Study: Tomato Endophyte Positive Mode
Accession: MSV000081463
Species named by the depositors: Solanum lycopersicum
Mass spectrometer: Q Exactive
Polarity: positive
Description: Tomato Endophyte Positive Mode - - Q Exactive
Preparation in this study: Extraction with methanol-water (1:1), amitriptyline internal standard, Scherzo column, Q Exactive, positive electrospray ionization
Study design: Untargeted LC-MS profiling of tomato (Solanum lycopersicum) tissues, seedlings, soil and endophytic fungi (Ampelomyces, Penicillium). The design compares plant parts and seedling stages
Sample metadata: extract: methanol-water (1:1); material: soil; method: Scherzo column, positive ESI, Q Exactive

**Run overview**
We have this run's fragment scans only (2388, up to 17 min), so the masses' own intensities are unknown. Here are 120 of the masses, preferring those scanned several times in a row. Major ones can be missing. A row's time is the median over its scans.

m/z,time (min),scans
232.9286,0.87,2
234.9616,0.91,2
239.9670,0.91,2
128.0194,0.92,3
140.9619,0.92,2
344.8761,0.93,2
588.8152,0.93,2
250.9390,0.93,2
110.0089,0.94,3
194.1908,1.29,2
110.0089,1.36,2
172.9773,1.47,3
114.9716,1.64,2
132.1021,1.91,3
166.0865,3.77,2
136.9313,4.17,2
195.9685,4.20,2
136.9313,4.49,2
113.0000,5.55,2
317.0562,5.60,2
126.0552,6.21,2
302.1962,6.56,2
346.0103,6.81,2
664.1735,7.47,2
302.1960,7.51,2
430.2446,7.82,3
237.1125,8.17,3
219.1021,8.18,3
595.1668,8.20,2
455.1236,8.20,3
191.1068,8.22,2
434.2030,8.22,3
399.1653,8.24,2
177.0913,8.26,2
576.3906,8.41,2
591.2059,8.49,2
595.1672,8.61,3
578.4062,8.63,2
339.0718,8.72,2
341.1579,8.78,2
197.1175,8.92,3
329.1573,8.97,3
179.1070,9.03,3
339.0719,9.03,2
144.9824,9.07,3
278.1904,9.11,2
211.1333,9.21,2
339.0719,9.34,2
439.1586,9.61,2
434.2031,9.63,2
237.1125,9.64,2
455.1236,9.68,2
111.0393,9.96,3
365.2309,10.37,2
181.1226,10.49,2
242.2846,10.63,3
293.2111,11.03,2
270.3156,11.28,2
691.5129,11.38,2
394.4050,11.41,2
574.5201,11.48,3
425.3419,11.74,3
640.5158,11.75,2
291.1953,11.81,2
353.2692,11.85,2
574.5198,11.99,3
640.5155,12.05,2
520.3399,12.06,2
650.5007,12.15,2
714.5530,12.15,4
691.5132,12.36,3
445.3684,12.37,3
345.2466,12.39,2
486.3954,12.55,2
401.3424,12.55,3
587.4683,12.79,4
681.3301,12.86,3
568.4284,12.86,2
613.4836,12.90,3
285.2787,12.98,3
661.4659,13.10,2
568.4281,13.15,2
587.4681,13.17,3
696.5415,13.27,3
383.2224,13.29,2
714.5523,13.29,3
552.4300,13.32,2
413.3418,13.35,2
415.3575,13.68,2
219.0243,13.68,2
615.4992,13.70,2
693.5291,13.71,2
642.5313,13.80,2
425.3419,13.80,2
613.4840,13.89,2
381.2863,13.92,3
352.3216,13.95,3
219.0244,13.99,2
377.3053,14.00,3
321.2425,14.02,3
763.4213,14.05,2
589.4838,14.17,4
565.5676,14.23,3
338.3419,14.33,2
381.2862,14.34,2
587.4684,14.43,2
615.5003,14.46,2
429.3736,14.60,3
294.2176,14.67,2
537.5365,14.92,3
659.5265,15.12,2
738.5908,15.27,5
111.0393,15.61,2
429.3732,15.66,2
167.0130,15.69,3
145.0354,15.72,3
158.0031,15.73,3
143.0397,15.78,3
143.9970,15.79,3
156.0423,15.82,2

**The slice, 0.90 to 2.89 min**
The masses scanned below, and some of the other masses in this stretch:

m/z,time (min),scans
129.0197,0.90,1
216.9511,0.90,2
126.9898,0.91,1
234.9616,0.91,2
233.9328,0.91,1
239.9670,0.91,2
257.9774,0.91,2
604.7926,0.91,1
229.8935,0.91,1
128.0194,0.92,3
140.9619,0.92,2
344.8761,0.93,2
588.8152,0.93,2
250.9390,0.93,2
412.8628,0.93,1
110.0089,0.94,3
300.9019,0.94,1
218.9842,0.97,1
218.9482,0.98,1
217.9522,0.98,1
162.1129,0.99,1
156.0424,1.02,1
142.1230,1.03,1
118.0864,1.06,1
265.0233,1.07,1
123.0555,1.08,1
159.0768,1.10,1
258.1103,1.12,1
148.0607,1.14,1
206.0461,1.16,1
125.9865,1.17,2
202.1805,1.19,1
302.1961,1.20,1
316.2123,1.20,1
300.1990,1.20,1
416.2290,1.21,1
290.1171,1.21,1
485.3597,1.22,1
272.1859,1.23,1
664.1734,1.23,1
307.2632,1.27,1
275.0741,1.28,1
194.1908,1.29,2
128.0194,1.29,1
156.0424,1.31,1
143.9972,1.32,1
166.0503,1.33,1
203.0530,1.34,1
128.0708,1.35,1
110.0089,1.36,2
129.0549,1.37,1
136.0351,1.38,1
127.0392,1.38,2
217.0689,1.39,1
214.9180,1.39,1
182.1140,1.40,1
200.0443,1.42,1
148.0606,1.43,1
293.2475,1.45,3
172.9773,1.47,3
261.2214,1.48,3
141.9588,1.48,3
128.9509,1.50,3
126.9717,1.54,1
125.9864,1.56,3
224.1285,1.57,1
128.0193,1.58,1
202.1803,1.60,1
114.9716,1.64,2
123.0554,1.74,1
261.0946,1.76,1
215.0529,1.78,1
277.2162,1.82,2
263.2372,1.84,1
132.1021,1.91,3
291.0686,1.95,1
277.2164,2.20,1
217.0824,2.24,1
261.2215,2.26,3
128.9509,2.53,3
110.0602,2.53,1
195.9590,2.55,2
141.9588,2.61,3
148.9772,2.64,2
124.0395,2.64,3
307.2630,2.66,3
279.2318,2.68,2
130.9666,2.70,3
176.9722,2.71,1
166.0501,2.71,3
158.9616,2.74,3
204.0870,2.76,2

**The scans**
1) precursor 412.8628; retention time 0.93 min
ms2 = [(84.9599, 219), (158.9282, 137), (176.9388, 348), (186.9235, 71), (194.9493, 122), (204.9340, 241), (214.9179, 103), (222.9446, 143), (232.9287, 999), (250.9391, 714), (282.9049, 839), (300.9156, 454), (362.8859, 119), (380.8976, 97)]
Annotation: Reads as inorganic or metal-containing ion.

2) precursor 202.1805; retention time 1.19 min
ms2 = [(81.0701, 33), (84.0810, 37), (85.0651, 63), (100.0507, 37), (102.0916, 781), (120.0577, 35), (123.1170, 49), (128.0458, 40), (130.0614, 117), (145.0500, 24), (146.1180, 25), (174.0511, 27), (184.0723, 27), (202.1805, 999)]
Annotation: Neutral formula C11H23NO2 ([M+H]+); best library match 4-Hydroxy-1-(2-hydroxyethyl)-2,2,6,6-tetramethylpiperidine, SMILES CC1(C)CC(O)CC(C)(C)N1CCO.

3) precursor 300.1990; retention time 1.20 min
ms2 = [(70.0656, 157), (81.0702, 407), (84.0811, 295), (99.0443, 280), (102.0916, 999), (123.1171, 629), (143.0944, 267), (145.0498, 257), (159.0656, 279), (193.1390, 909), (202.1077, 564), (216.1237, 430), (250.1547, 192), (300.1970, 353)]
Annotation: Probably not a sample metabolite as such: magnesium adduct ion, MgC12H31NO4Na+.

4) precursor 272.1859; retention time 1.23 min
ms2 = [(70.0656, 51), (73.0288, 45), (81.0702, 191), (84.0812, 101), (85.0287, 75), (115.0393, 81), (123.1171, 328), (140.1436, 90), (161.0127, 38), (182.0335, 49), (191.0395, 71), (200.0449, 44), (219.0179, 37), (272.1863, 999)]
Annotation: Losses from the precursor: C5H8O4 to 140.1436. Ion formula probably C14H26NO4+.

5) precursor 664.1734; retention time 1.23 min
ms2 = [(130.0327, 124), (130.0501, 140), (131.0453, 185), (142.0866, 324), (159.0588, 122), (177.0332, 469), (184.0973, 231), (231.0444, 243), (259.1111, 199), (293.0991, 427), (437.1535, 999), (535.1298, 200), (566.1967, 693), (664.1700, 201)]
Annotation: Losses from the precursor: H3PO4 to 566.1967, C5H7NO3 to 535.1298. Low-mass fragments fit 142.0866 C7H12NO2+, 130.0501 C5H8NO3+.

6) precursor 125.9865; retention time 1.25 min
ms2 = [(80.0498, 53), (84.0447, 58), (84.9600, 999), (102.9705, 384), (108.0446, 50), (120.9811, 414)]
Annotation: Probably not a sample metabolite as such: calcium adduct ion, CaC3H4NO2+.

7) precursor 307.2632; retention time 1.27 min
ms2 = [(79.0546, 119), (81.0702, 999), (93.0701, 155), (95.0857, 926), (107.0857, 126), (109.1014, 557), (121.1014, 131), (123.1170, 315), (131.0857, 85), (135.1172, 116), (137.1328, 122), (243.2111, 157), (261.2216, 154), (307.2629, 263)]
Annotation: Losses from the precursor: C2H6O to 261.2216. Likely formula C20H34O2 ([M+H]+, ion C20H35O2+). Likely class: Fatty Acyls.

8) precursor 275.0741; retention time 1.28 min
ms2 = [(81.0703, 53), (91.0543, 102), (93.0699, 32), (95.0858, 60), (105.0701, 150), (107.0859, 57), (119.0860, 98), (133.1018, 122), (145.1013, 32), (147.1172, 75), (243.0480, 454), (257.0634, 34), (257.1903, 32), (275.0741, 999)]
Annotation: Losses from the precursor: CH4O to 243.0480. Ion formula C9H16NaO8+; adduct and structure open. This scan alone may not settle the call.

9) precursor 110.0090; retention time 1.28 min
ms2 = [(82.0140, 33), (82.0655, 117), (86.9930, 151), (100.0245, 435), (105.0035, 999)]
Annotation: Probably not a sample metabolite as such: magnesium adduct ion, MgC3H4NO2+.

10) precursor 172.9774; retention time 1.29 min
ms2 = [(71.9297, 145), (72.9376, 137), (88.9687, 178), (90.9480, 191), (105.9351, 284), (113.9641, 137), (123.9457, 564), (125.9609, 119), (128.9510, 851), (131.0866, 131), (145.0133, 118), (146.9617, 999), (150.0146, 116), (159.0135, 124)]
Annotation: Reads as inorganic or metal-containing ion.

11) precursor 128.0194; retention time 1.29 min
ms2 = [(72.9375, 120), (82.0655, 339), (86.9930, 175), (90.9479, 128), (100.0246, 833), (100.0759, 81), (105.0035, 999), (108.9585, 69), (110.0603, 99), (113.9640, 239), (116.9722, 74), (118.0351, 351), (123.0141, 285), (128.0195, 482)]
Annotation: Probably not a sample metabolite as such: magnesium adduct ion, MgC3H6NO3+.

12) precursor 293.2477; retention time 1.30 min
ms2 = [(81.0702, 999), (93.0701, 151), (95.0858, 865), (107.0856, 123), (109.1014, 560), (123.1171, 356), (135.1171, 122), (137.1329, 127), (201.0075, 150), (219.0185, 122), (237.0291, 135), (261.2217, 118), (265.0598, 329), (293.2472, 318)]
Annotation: Losses from the precursor: CH4O to 261.2217. Tentatively the lipid FA 18:3 methyl ester (C19H32O2, [M+H]+).

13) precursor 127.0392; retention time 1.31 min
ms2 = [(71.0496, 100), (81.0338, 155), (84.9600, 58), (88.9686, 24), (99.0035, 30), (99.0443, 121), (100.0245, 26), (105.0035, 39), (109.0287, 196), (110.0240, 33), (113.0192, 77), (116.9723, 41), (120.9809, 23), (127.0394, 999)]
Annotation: Losses from the precursor: H2O to 109.0287, CO to 99.0443, CH2O2 to 81.0338. Ion formula C6H7O3+; adduct and structure open. This scan alone may not settle the call.

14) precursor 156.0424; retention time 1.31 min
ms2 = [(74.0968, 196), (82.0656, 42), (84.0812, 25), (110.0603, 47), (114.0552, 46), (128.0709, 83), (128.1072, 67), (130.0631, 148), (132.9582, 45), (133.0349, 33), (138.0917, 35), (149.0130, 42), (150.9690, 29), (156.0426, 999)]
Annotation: Ion formula probably C5H11KNO2+. Another ion of the same compound would help confirm this.

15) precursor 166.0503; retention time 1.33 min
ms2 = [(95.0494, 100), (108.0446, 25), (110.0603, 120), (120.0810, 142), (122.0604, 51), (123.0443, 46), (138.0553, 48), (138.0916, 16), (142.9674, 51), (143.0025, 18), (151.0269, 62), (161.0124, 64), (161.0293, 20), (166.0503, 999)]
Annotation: Losses from the precursor: CO to 138.0553, HNCO to 123.0443, CO2 to 122.0604. Likely formula C8H7NO3 ([M+H]+, ion C8H8NO3+).
Structure candidates for C8H7NO3 [M+H]+, most likely first:
  Coixol, COc1ccc2nc(O)oc2c1: 0.45
  5-methoxy-3H-1,3-benzoxazol-2-one, COc1ccc2oc(=O)[nH]c2c1: 0.11
  not listed: 0.44

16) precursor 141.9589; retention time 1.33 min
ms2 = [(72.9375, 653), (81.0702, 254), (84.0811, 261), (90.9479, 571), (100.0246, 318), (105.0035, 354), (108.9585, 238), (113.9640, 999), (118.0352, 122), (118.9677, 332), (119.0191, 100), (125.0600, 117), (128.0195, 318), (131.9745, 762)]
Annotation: Reads as inorganic or metal-containing ion.

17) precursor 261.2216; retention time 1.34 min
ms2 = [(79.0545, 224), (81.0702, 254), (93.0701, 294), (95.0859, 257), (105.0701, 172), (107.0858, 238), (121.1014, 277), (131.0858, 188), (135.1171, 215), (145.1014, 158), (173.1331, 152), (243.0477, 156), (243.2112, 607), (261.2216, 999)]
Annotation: Losses from the precursor: H2O to 243.2112. Tentatively the lipid FA 18:3 (C18H30O2, [M+H-H2O]+).

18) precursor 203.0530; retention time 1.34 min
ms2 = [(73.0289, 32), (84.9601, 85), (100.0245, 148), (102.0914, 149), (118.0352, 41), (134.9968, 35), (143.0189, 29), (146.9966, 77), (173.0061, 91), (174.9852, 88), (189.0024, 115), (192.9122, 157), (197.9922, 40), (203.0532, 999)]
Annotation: Low-mass fragments fit 73.0289 C3H5O2+.

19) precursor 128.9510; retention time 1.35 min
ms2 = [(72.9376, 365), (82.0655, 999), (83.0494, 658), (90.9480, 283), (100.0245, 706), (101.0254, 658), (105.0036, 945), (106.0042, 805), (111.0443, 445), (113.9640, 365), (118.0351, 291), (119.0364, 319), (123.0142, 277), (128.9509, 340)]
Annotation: Reads as inorganic or metal-containing ion. This scan alone may not settle the call.

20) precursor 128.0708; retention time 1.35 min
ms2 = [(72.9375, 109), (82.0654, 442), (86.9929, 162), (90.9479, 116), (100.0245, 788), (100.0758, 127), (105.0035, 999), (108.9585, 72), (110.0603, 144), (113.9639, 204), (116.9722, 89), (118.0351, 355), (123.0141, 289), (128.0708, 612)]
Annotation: Losses from the precursor: H2O to 110.0603, CO to 100.0758, CH2O2 to 82.0654. Ion formula C6H10NO2+; adduct and structure open. Some main peaks are unassigned, so the spectrum may be mixed.

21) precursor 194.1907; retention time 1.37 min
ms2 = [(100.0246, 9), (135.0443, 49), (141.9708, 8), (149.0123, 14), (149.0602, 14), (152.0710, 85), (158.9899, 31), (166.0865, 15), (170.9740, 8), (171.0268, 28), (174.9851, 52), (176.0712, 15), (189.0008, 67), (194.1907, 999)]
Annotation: No confident match or formula.

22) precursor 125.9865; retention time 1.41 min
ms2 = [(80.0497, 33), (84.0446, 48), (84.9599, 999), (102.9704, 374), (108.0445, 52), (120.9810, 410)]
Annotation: Probably not a sample metabolite as such: calcium adduct ion, CaC3H4NO2+.

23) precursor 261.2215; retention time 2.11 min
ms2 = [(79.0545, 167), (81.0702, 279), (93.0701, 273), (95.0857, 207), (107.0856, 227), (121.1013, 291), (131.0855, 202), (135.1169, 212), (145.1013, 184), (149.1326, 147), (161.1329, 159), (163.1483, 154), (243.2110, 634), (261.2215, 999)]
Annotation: Losses from the precursor: H2O to 243.2110. Tentatively the lipid FA 18:3 (C18H30O2, [M+H-H2O]+).

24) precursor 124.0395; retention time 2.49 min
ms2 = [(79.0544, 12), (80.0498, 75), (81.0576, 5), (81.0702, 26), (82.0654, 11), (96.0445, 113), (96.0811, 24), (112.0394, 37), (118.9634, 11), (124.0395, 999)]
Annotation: Losses from the precursor: CO to 96.0445, CO2 to 80.0498. Likely formula C6H5NO2 ([M+H]+, ion C6H6NO2+).

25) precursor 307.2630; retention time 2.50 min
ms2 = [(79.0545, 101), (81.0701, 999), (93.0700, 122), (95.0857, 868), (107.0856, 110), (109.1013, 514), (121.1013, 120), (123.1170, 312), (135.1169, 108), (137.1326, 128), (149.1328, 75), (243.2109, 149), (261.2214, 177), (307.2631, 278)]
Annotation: Losses from the precursor: C2H6O to 261.2214. Likely formula C20H34O2 ([M+H]+, ion C20H35O2+). Likely class: Fatty Acyls.

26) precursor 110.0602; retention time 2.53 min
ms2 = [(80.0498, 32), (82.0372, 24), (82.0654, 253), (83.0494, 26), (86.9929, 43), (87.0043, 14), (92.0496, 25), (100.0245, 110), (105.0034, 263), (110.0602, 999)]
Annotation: Losses from the precursor: CO to 82.0654, CH2O to 80.0498. Ion formula C6H8NO+; adduct and structure open.

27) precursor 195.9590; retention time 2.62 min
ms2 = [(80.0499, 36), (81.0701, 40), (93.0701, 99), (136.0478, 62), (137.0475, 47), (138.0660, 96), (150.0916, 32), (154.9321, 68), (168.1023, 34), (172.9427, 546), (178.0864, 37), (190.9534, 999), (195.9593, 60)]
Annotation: No confident match or formula.

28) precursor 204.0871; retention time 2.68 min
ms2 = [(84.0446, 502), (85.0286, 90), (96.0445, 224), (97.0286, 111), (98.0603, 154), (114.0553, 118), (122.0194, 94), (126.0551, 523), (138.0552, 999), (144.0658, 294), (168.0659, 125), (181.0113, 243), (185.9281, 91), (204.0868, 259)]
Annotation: Losses from the precursor: 2 H2O to 168.0659, C2H4O2 to 144.0658. [M+H-H2O]+ of C8H15NO6; probably N-acetylglucosamine, CC(=O)NC1C(O)OC(CO)C(O)C1O or a near isomer. Likely class: Organooxygen compounds.
Structure candidates, most likely first:
  N-acetylglucosamine, CC(=O)NC1C(O)OC(CO)C(O)C1O as [M+H-H2O]+: 0.38
  N-Acetyl-D-Mannosamine, CC(=O)NC(C=O)C(O)C(O)C(O)CO as [M+H-H2O]+: 0.08
  CC1=NC2C(O1)OC(CO)C(O)C2O as [M+H]+: 0.05
  CC(=O)NC1C(O)C(O)OC(CO)C1O as [M+H-H2O]+: 0.03
  not listed: 0.46

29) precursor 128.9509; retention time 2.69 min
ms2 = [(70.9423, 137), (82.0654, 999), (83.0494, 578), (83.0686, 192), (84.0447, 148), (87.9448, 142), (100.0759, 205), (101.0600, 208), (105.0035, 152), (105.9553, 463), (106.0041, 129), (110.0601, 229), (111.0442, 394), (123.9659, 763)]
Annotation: No annotation.

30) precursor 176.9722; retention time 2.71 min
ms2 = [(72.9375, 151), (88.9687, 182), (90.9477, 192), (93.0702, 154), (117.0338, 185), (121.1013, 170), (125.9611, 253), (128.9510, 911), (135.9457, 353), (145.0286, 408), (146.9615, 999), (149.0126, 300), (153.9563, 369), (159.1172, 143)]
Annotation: Probably not a sample metabolite as such: iron adduct ion, FeC4H6N2ONa+.

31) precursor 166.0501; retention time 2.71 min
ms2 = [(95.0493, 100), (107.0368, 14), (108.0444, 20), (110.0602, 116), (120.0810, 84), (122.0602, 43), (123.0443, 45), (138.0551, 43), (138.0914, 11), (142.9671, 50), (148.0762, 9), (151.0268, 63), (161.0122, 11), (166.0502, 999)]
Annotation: Losses from the precursor: CO to 138.0551, HNCO to 123.0443, CO2 to 122.0602. Likely formula C8H7NO3 ([M+H]+, ion C8H8NO3+).
Structure candidates for C8H7NO3 [M+H]+, most likely first:
  Coixol, COc1ccc2nc(O)oc2c1: 0.46
  5-methoxy-3H-1,3-benzoxazol-2-one, COc1ccc2oc(=O)[nH]c2c1: 0.11
  not listed: 0.43

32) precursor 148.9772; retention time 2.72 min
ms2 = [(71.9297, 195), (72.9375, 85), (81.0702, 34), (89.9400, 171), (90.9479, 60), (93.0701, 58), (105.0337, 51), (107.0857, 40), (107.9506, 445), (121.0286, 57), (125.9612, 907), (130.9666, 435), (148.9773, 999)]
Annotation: Probably not a sample metabolite as such: iron adduct ion, FeC2H7NO3+.

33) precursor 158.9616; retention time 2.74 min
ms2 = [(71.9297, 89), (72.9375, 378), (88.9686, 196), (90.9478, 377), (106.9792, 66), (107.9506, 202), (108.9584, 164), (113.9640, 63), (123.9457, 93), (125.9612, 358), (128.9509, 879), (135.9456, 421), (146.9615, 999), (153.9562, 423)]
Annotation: Reads as salt cluster ion.

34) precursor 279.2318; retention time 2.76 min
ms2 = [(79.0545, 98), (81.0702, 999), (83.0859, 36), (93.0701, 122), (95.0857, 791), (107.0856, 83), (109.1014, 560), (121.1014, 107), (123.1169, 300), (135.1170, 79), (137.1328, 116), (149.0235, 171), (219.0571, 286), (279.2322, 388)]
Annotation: Ion formula C18H31O2+; adduct and structure open. Likely class: Fatty Acyls.

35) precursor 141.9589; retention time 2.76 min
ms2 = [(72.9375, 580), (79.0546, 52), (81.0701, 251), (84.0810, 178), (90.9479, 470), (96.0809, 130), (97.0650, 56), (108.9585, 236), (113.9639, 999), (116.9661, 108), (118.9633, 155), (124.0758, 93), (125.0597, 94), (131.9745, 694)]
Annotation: Reads as inorganic or metal-containing ion.

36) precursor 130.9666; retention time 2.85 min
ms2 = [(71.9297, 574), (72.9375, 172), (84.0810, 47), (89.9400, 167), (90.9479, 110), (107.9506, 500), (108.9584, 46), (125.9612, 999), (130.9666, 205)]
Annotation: Reads as inorganic or metal-containing ion.

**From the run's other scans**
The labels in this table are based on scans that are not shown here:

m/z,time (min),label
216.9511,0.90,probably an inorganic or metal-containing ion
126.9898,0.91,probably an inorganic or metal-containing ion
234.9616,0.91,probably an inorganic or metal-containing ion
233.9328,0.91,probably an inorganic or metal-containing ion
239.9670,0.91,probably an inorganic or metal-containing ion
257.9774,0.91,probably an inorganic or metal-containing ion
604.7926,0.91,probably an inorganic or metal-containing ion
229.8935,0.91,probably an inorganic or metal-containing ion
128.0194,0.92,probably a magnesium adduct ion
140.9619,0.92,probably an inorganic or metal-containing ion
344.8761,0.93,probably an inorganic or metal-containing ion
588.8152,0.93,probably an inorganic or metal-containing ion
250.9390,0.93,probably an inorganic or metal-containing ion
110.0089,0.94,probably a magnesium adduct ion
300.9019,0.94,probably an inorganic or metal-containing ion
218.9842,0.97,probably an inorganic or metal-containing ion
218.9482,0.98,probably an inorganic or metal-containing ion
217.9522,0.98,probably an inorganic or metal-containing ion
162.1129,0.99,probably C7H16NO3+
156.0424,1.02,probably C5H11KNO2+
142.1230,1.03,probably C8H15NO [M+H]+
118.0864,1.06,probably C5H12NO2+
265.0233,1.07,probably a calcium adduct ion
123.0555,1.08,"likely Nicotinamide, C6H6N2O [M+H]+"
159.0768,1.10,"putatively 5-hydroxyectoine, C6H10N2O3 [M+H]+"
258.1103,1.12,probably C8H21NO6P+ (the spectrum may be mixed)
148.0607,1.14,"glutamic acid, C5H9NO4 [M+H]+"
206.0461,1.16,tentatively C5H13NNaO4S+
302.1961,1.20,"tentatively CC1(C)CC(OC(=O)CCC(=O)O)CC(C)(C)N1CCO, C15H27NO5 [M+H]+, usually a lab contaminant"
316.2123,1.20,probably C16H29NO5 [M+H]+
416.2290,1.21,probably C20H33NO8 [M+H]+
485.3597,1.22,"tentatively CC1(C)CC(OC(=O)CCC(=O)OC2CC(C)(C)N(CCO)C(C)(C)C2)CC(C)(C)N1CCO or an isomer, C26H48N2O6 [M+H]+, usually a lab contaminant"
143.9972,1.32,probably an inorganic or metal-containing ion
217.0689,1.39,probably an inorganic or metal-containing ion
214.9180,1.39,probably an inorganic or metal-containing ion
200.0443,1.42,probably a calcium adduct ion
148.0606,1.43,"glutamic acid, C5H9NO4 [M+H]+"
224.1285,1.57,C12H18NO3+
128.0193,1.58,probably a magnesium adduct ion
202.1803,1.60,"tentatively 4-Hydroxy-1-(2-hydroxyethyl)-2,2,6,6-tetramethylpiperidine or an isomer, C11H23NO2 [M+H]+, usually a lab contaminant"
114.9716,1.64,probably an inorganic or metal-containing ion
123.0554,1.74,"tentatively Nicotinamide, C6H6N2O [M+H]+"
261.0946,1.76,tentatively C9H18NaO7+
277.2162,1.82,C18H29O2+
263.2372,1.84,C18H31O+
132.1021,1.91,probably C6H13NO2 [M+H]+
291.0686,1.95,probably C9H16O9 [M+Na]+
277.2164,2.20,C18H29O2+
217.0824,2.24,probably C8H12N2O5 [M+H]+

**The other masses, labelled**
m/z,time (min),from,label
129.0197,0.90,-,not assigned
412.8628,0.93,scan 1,probably an inorganic or metal-containing ion
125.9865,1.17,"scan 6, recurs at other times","probably a calcium adduct ion (perhaps background, or a peak's tail)"
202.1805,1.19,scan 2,"putatively 4-Hydroxy-1-(2-hydroxyethyl)-2,2,6,6-tetramethylpiperidine, C11H23NO2 [M+H]+, usually a lab contaminant"
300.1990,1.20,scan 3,probably a magnesium adduct ion
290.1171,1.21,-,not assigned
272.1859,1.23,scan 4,tentatively C14H26NO4+
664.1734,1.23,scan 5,not assigned
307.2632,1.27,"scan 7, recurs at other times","probably C20H34O2 [M+H]+ (perhaps background, or a peak's tail)"
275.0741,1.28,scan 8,probably C9H16NaO8+
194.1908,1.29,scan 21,not assigned
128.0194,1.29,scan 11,probably a magnesium adduct ion
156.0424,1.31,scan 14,tentatively C5H11KNO2+
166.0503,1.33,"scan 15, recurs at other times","probably C8H7NO3 [M+H]+ (perhaps background, or a peak's tail)"
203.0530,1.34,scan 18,not assigned
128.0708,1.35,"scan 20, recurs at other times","probably C6H10NO2+ (the spectrum may be mixed) (perhaps background, or a peak's tail)"
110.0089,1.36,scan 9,probably a magnesium adduct ion
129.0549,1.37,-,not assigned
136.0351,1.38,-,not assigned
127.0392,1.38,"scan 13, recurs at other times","probably C6H7O3+ (perhaps background, or a peak's tail)"
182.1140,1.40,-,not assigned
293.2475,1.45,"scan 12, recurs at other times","tentatively FA 18:3 methyl ester, C19H32O2 [M+H]+ (perhaps background, or a peak's tail)"
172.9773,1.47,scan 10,probably an inorganic or metal-containing ion
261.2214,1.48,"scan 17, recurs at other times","tentatively FA 18:3, C18H30O2 [M+H-H2O]+ (perhaps background, or a peak's tail)"
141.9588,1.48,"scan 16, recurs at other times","probably an inorganic or metal-containing ion (perhaps background, or a peak's tail)"
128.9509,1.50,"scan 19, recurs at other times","probably an inorganic or metal-containing ion (perhaps background, or a peak's tail)"
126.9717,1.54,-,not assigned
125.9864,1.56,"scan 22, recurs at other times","probably a calcium adduct ion (perhaps background, or a peak's tail)"
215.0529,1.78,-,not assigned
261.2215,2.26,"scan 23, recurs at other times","tentatively FA 18:3, C18H30O2 [M+H-H2O]+ (perhaps background, or a peak's tail)"
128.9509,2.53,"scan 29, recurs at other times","not assigned (perhaps background, or a peak's tail)"
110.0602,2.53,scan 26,probably C6H8NO+
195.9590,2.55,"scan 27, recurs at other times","not assigned (perhaps background, or a peak's tail)"
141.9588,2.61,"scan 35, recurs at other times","probably an inorganic or metal-containing ion (perhaps background, or a peak's tail)"
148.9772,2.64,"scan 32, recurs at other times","probably an iron adduct ion (perhaps background, or a peak's tail)"
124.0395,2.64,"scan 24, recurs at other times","probably C6H5NO2 [M+H]+ (perhaps background, or a peak's tail)"
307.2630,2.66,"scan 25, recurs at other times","probably C20H34O2 [M+H]+ (perhaps background, or a peak's tail)"
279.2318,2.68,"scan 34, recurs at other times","C18H31O2+ (perhaps background, or a peak's tail)"
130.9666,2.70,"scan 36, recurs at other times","probably an inorganic or metal-containing ion (perhaps background, or a peak's tail)"
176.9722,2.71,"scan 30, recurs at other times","probably an iron adduct ion (perhaps background, or a peak's tail)"
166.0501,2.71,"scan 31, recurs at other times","probably C8H7NO3 [M+H]+ (perhaps background, or a peak's tail)"
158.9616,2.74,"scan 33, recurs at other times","probably a salt cluster ion (perhaps background, or a peak's tail)"
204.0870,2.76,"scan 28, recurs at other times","likely N-acetylglucosamine or an isomer, C8H15NO6 [M+H-H2O]+ (perhaps background, or a peak's tail)"